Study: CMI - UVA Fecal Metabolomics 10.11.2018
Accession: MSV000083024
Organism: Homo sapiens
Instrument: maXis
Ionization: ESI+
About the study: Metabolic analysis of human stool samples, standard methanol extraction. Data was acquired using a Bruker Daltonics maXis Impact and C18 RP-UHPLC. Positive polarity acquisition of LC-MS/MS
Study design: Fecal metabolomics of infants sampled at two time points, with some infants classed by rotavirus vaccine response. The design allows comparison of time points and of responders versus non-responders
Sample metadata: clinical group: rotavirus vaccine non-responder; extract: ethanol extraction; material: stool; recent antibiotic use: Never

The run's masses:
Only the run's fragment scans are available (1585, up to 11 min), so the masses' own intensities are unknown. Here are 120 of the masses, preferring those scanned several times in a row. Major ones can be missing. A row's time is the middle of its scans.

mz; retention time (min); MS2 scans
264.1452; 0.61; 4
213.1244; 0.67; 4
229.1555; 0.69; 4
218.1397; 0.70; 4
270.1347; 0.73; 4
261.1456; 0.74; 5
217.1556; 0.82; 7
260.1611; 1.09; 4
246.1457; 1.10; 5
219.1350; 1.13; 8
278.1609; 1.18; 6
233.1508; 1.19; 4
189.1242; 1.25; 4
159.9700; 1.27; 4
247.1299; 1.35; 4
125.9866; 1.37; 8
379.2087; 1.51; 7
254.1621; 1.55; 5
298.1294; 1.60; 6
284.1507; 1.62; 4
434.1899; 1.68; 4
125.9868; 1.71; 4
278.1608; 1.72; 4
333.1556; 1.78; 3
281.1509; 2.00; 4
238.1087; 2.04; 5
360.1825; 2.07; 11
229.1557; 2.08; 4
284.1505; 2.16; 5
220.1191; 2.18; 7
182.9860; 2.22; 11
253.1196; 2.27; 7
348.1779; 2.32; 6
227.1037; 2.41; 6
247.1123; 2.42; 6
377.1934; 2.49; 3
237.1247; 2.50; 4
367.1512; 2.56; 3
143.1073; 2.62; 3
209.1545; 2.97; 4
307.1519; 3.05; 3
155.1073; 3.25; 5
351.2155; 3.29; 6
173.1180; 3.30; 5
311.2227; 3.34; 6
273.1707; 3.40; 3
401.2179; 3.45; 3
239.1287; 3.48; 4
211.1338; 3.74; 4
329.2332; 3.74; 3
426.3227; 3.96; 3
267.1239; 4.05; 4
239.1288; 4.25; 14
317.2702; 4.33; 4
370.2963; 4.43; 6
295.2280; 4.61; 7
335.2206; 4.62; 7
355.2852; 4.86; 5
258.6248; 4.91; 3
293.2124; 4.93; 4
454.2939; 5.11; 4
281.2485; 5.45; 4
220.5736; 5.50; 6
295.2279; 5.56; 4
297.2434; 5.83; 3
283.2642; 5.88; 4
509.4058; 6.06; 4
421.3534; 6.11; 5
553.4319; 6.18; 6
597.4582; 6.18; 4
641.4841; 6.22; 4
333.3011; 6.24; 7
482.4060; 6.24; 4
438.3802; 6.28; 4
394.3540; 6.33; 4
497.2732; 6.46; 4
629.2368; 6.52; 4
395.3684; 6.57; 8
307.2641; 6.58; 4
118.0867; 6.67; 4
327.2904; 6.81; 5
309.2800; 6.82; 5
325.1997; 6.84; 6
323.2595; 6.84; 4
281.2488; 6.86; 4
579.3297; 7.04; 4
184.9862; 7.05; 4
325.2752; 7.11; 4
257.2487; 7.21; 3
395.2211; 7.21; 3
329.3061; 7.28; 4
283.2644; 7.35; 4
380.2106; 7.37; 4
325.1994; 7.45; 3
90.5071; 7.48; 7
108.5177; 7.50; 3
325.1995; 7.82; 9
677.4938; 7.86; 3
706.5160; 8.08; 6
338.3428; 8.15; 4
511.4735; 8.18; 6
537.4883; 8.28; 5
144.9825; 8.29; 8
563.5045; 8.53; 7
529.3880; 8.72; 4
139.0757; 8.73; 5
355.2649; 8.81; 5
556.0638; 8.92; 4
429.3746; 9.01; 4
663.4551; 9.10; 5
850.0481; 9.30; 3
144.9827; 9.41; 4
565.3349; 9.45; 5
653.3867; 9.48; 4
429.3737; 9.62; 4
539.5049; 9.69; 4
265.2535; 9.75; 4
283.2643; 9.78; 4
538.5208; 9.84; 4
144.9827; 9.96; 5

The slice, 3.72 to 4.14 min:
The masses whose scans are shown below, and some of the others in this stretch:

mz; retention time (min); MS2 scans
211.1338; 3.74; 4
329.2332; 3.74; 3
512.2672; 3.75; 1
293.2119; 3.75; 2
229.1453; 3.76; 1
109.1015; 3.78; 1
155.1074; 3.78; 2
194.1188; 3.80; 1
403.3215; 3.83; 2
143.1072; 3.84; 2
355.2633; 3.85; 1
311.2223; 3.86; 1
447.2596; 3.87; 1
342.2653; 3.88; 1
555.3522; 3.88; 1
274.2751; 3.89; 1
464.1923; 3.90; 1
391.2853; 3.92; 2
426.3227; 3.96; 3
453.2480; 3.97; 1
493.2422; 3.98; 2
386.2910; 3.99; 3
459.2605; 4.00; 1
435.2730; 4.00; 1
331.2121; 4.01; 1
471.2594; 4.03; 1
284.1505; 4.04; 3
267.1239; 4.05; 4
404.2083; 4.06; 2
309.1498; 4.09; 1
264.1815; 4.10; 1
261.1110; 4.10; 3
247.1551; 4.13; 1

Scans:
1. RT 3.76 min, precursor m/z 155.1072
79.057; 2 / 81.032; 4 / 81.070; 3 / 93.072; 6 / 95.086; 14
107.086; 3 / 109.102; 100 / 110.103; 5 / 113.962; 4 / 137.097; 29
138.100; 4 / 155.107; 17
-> Likely formula C9H14O2 ([M+H]+, ion C9H15O2+).
Peak assignments:
  155.107 = C9H15O2+ precursor
  137.097 = C9H13O+ (H2O lost)
  109.102 = C8H13+ (CH2O2 lost)
  95.086 = C7H11+ (C2H4O2 lost)
Candidates for C9H14O2 [M+H]+, with the chance of each:
  2-nonen-4-olide, CCCCCC1C=CC(=O)O1 0.43
  2-butan-2-yl-2,3-dihydropyran-6-one, CCC(C)C1CC=CC(=O)O1 0.05
  2-butyl-3-methyl-2H-furan-5-one, CCCCC1OC(=O)C=C1C 0.03
  none of these 0.49

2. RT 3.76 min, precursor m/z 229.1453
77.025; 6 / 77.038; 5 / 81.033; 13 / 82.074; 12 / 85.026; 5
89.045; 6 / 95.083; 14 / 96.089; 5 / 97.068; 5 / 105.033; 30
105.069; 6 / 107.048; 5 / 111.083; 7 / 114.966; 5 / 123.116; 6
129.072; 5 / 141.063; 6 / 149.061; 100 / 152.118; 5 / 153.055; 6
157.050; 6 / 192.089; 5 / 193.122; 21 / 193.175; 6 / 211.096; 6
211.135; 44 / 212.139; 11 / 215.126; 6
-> Tentative composition C12H21O4+. Another ion of the same compound would help confirm this.
Peak assignments:
  157.050 = C7H9O4+ (C5H12 lost)
  149.061 = C9H9O2+
  123.116 = C9H15+
  105.033 = C7H5O+

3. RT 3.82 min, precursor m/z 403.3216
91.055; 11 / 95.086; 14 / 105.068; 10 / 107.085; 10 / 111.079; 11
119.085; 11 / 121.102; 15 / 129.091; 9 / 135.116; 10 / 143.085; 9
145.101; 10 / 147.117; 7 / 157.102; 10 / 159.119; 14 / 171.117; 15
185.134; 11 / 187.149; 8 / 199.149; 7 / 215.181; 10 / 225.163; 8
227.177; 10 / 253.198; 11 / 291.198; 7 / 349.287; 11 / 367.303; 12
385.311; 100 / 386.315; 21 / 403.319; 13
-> Ion formula C26H43O3+; adduct and structure open. Class: Steroids and steroid derivatives.
Peak assignments:
  403.319 = C26H43O3+ precursor
  385.311 = C26H41O2+ (H2O lost)
  215.181 = C16H23+
  199.149 = C15H19+
  187.149 = C14H19+
  185.134 = C14H17+
  171.117 = C13H15+
  157.102 = C12H13+
  147.117 = C11H15+
  145.101 = C11H13+
  129.091 = C7H13O2+
  121.102 = C9H13+
  107.085 = C8H11+
  95.086 = C7H11+
  91.055 = C7H7+

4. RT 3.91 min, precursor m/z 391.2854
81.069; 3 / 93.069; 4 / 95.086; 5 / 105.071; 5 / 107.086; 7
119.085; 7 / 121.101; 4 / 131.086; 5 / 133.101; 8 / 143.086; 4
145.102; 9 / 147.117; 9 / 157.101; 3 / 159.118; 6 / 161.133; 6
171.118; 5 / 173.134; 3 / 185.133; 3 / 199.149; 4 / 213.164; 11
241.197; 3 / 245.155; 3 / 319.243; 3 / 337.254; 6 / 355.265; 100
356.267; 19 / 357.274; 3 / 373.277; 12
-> C24H40O5, seen as [M+H-H2O]+. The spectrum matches cholic acid, CC(CCC(=O)O)C1CCC2C3C(O)CC4CC(O)CCC4(C)C3CC(O)C12C (MSI level 2). Could also be CC(CCC(=O)O)C1CCC2(O)C3C(O)CC4CC(O)CCC4(C)C3CCC12C.
Peak assignments:
  373.277 = C24H37O3+ (H2O lost)
  355.265 = C24H35O2+ (2 H2O lost)
  337.254 = C24H33O+ (3 H2O lost)
  319.243 = C24H31+
  245.155 = C16H21O2+
  213.164 = C16H21+
  199.149 = C15H19+
  185.133 = C14H17+
  171.118 = C13H15+
  161.133 = C12H17+
  159.118 = C12H15+
  157.101 = C12H13+
  147.117 = C11H15+
  145.102 = C11H13+
  133.101 = C10H13+
  131.086 = C10H11+
  121.101 = C9H13+
  119.085 = C9H11+
  107.086 = C8H11+
  105.071 = C8H9+
  95.086 = C7H11+
  81.069 = C6H9+

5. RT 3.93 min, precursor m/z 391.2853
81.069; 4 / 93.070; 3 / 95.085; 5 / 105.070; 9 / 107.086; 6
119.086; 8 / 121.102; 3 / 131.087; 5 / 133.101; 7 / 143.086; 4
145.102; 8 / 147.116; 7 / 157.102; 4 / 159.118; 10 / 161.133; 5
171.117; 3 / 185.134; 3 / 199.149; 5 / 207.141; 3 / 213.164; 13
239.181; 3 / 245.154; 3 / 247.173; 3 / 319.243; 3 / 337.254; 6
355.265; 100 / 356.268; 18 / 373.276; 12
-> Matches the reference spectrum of cholic acid. Formula C24H40O5, ion [M+H-H2O]+, structure OC1CC2C(C(O)CC3CC(O)CCC32C)C2CCC(C(C)CCC(=O)O)C12C. The spectrum does not separate it from CC(CCC(=O)O)C1CCC2(O)C3C(O)CC4CC(O)CCC4(C)C3CCC12C.
Peak assignments:
  373.276 = C24H37O3+ (H2O lost)
  355.265 = C24H35O2+ (2 H2O lost)
  337.254 = C24H33O+ (3 H2O lost)
  245.154 = C16H21O2+
  213.164 = C16H21+
  199.149 = C15H19+
  171.117 = C13H15+
  161.133 = C12H17+
  157.102 = C12H13+
  147.116 = C11H15+
  145.102 = C11H13+
  143.086 = C11H11+
  133.101 = C10H13+
  131.087 = C10H11+
  121.102 = C9H13+
  119.086 = C9H11+
  107.086 = C8H11+
  105.070 = C8H9+
  95.085 = C7H11+
  93.070 = C7H9+
  81.069 = C6H9+

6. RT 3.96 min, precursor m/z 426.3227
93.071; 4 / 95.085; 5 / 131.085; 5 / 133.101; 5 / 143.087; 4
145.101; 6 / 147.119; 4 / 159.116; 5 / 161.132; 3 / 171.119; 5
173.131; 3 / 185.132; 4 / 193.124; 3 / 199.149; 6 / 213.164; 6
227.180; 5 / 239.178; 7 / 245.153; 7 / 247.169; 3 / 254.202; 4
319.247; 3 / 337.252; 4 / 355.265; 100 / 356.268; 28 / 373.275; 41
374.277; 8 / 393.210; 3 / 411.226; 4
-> Appears at about the same time as scan 4, and the two masses fit one molecule, C24H40O5, as [M+H-H2O]+ there and [M+NH4]+ here. cholic acid, C24H40O5, [M+NH4]+, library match (level 2). SMILES CC(CCC(=O)O)C1CCC2C3C(O)CC4CC(O)CCC4(C)C3CC(O)C12C.
Peak assignments:
  373.275 = C24H37O3+ (2 H2O + NH3 lost)
  355.265 = C24H35O2+
  337.252 = C24H33O+
  227.180 = C17H23+
  213.164 = C16H21+
  199.149 = C15H19+
  185.132 = C14H17+
  161.132 = C12H17+
  145.101 = C11H13+
  133.101 = C10H13+
  131.085 = C10H11+
  95.085 = C7H11+
  93.071 = C7H9+

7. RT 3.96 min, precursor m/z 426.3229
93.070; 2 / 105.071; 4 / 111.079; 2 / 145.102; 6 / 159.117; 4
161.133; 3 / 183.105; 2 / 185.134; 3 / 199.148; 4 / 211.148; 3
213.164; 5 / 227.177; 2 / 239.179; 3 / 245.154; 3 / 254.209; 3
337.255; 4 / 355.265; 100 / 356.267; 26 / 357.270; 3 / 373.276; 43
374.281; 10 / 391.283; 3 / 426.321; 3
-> Appears at about the same time as scan 4, and together they fit one molecule, C24H40O5, as [M+H-H2O]+ there and [M+NH4]+ here. Putatively cholic acid (C24H40O5, [M+NH4]+): CC(CCC(=O)O)C1CCC2C3C(O)CC4CC(O)CCC4(C)C3CC(O)C12C.
Peak assignments:
  426.321 = C24H44NO5+ precursor
  391.283 = C24H39O4+ (H2O + NH3 lost)
  373.276 = C24H37O3+ (2 H2O + NH3 lost)
  355.265 = C24H35O2+
  337.255 = C24H33O+
  213.164 = C16H21+
  199.148 = C15H19+
  161.133 = C12H17+
  159.117 = C12H15+
  145.102 = C11H13+
  93.070 = C7H9+

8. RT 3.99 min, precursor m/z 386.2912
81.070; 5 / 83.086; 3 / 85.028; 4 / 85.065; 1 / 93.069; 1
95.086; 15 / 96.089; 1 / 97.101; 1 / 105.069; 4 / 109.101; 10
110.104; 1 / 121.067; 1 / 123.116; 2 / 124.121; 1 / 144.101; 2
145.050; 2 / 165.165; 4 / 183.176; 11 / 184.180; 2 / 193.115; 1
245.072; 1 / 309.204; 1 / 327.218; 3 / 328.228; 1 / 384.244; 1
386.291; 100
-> Ion formula C21H40NO5+; adduct and structure open.
Peak assignments:
  386.291 = C21H40NO5+ precursor
  327.218 = C18H31O5+ (C3H9N lost)
  145.050 = C6H9O4+
  123.116 = C9H15+
  109.101 = C8H13+
  105.069 = C8H9+
  97.101 = C7H13+
  95.086 = C7H11+
  93.069 = C7H9+
  85.028 = C4H5O2+
  83.086 = C6H11+
  81.070 = C6H9+

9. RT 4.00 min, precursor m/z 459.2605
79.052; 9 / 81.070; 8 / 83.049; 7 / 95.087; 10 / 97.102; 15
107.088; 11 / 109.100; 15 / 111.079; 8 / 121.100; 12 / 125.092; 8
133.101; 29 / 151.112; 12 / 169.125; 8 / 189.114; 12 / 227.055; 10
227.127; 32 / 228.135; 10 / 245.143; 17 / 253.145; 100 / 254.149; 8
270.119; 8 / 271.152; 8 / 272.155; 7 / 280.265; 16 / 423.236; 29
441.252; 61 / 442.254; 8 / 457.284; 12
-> Small ions: 133.101 C10H13+, 97.102 C7H13+, 81.070 C6H9+. Formula: undetermined. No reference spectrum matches.

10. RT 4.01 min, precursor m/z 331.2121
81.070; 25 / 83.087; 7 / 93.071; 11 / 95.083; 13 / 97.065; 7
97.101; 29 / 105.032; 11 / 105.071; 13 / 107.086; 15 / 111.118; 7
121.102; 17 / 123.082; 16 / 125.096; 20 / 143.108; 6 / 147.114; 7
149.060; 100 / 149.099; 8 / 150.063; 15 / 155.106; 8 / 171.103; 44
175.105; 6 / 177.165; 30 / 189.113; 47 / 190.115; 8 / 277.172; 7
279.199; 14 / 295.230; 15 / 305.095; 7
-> Tentative composition C17H31O6+.
Peak assignments:
  189.113 = C9H17O4+
  177.165 = C13H21+
  171.103 = C9H15O3+
  149.060 = C9H9O2+
  125.096 = C8H13O+
  121.102 = C9H13+
  111.118 = C8H15+
  107.086 = C8H11+
  97.101 = C7H13+
  97.065 = C6H9O+
  93.071 = C7H9+
  83.087 = C6H11+
  81.070 = C6H9+

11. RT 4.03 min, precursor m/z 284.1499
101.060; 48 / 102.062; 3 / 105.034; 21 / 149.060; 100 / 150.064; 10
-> Likely formula C14H18O5 ([M+NH4]+, ion C14H22NO5+).
Peak assignments:
  149.060 = C9H9O2+
  105.034 = C7H5O+
  101.060 = C5H9O2+
Candidates for C14H18O5 [M+NH4]+, with the chance of each:
  2-(2-propanoyloxyethoxy)ethyl benzoate, CCC(=O)OCCOCCOC(=O)c1ccccc1 0.12
  none of these 0.88

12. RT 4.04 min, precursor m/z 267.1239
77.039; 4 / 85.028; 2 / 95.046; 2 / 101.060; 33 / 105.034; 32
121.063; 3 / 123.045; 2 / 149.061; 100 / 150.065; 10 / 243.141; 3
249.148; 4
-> Appears at about the same time as scan 11, and together they fit one molecule, C14H18O5, as [M+NH4]+ there and [M+H]+ here. So this ion is probably C14H19O5+.
Peak assignments:
  149.061 = C9H9O2+
  105.034 = C7H5O+
  101.060 = C5H9O2+
Candidates for C14H18O5 [M+H]+, with the chance of each:
  2-(2-propanoyloxyethoxy)ethyl benzoate, CCC(=O)OCCOCCOC(=O)c1ccccc1 0.35
  none of these 0.65

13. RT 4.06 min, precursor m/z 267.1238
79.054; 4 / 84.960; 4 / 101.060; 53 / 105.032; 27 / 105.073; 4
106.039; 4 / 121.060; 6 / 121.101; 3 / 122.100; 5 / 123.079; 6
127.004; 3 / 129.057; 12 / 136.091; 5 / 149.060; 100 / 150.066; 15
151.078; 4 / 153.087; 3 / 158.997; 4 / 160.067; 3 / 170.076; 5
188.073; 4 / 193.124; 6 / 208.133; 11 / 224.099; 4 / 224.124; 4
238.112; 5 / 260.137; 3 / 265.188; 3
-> Elutes with scan 11, and the two masses fit one molecule, C14H18O5, as [M+NH4]+ there and [M+H]+ here. The ion is then C14H19O5+.
Peak assignments:
  193.124 = C12H17O2+ (C2H2O3 lost)
  149.060 = C9H9O2+
  101.060 = C5H9O2+
  79.054 = C6H7+

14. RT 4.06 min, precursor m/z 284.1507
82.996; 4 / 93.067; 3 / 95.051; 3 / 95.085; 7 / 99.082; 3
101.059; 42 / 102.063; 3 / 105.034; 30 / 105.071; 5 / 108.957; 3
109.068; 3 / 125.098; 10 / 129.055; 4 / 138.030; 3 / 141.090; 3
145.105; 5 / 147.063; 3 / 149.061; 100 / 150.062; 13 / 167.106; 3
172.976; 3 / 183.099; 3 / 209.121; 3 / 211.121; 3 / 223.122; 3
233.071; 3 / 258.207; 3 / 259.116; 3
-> Tentative composition C14H22NO5+. Another ion of the same compound would help confirm this.
Peak assignments:
  149.061 = C9H9O2+
  129.055 = C6H9O3+
  105.034 = C7H5O+
  101.059 = C5H9O2+
  95.085 = C7H11+

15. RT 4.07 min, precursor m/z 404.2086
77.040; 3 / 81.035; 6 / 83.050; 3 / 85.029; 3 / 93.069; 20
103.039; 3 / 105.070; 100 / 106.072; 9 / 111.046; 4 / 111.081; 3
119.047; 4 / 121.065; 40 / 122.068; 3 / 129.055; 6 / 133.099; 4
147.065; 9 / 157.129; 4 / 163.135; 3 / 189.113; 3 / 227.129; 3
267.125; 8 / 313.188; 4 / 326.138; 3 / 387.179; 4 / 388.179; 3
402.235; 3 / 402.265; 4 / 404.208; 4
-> Likely formula C22H26O6 ([M+NH4]+, ion C22H30NO6+).
Peak assignments:
  404.208 = C22H30NO6+ precursor
  147.065 = C6H11O4+
  129.055 = C6H9O3+
  121.065 = C8H9O+
  105.070 = C8H9+
Candidates for C22H26O6 [M+NH4]+, with the chance of each:
  Cc1ccc(C2OC3COC(c4ccc(C)cc4)OC3C(C(O)CO)O2)cc1 0.47
  Cc1ccc(C2OCC(C(O)C(O)C3COC(c4ccc(C)cc4)O3)O2)cc1 0.09
  Cc1ccccc1C1OC2COC(c3ccccc3C)OC2C(C(O)CO)O1 0.04
  Cc1ccc(C2OCC(C3OC(c4ccc(C)cc4)OC3C(O)CO)O2)cc1 0.03
  none of these 0.37

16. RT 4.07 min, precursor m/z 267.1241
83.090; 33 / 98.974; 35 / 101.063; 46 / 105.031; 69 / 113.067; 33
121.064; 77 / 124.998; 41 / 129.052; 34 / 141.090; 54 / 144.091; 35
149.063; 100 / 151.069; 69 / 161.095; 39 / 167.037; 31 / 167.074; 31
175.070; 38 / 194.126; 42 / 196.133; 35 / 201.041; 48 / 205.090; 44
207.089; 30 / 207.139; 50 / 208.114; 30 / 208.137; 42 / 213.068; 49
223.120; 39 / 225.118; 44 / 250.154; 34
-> Elutes with scan 11, and together they fit one molecule, C14H18O5, as [M+NH4]+ there and [M+H]+ here. So this ion is probably C14H19O5+.

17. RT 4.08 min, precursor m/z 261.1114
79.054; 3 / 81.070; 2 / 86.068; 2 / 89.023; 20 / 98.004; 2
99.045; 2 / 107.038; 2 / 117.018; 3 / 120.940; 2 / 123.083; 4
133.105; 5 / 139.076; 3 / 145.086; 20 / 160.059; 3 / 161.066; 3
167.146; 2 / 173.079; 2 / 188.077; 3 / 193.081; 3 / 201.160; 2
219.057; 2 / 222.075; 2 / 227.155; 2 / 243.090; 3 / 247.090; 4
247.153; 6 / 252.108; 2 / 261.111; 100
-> Tentative composition C13H18NaO4+. A better scan would help confirm this.

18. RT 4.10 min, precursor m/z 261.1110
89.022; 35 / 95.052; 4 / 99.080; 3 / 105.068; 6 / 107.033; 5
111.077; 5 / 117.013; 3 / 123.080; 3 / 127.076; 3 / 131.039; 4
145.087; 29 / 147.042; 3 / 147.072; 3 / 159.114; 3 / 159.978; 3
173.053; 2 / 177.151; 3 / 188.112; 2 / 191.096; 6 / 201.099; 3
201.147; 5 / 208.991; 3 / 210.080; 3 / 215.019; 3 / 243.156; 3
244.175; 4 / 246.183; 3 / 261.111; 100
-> Tentative composition C13H18NaO4+. A better scan would help confirm this.

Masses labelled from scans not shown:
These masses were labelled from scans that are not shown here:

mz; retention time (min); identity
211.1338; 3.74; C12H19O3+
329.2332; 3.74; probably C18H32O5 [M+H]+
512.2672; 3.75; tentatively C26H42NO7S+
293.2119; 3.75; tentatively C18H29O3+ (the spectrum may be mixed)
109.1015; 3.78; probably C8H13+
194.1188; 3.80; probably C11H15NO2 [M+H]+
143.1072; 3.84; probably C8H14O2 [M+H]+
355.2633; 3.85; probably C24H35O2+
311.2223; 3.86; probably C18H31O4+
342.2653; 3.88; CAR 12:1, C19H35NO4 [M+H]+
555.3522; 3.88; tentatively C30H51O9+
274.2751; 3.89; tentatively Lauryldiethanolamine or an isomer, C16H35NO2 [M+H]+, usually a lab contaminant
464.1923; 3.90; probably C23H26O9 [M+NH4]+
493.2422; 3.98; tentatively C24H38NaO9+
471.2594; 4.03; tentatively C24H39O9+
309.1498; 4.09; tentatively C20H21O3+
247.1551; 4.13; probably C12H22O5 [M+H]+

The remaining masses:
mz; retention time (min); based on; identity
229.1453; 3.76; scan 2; tentatively C12H21O4+
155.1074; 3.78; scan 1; probably C9H14O2 [M+H]+
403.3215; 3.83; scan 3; C26H43O3+
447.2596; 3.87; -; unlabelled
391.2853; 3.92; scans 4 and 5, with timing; probably [M+H-H2O]+ of the molecule that gives 426.3227 (putatively cholic acid)
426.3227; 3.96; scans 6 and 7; putatively cholic acid, C24H40O5 [M+NH4]+
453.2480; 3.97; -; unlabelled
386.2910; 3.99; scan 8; C21H40NO5+
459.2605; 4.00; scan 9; unlabelled
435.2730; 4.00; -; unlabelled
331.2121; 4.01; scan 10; tentatively C17H31O6+
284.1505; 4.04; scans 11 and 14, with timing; probably [M+NH4]+ of the molecule that gives 267.1239 (C14H18O5)
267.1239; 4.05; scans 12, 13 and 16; probably C14H18O5 [M+H]+
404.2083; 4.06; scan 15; probably C22H26O6 [M+NH4]+
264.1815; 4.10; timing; probably [M+NH4]+ of the molecule that gives 247.1551 (C12H22O5)
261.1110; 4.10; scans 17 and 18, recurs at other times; tentatively C13H18NaO4+ (perhaps background, or a peak's tail)

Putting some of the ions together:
- At 3.96 min, 2 masses probably come from one molecule, putatively cholic acid (C24H40O5): 426.3227 [M+NH4]+ and 391.2853 [M+H-H2O]+.
- At 4.05 min, 2 masses probably come from one molecule, C14H18O5: 267.1239 [M+H]+ and 284.1505 [M+NH4]+.
- At 4.13 min, 2 masses probably come from one molecule, C12H22O5: 247.1551 [M+H]+ and 264.1815 [M+NH4]+.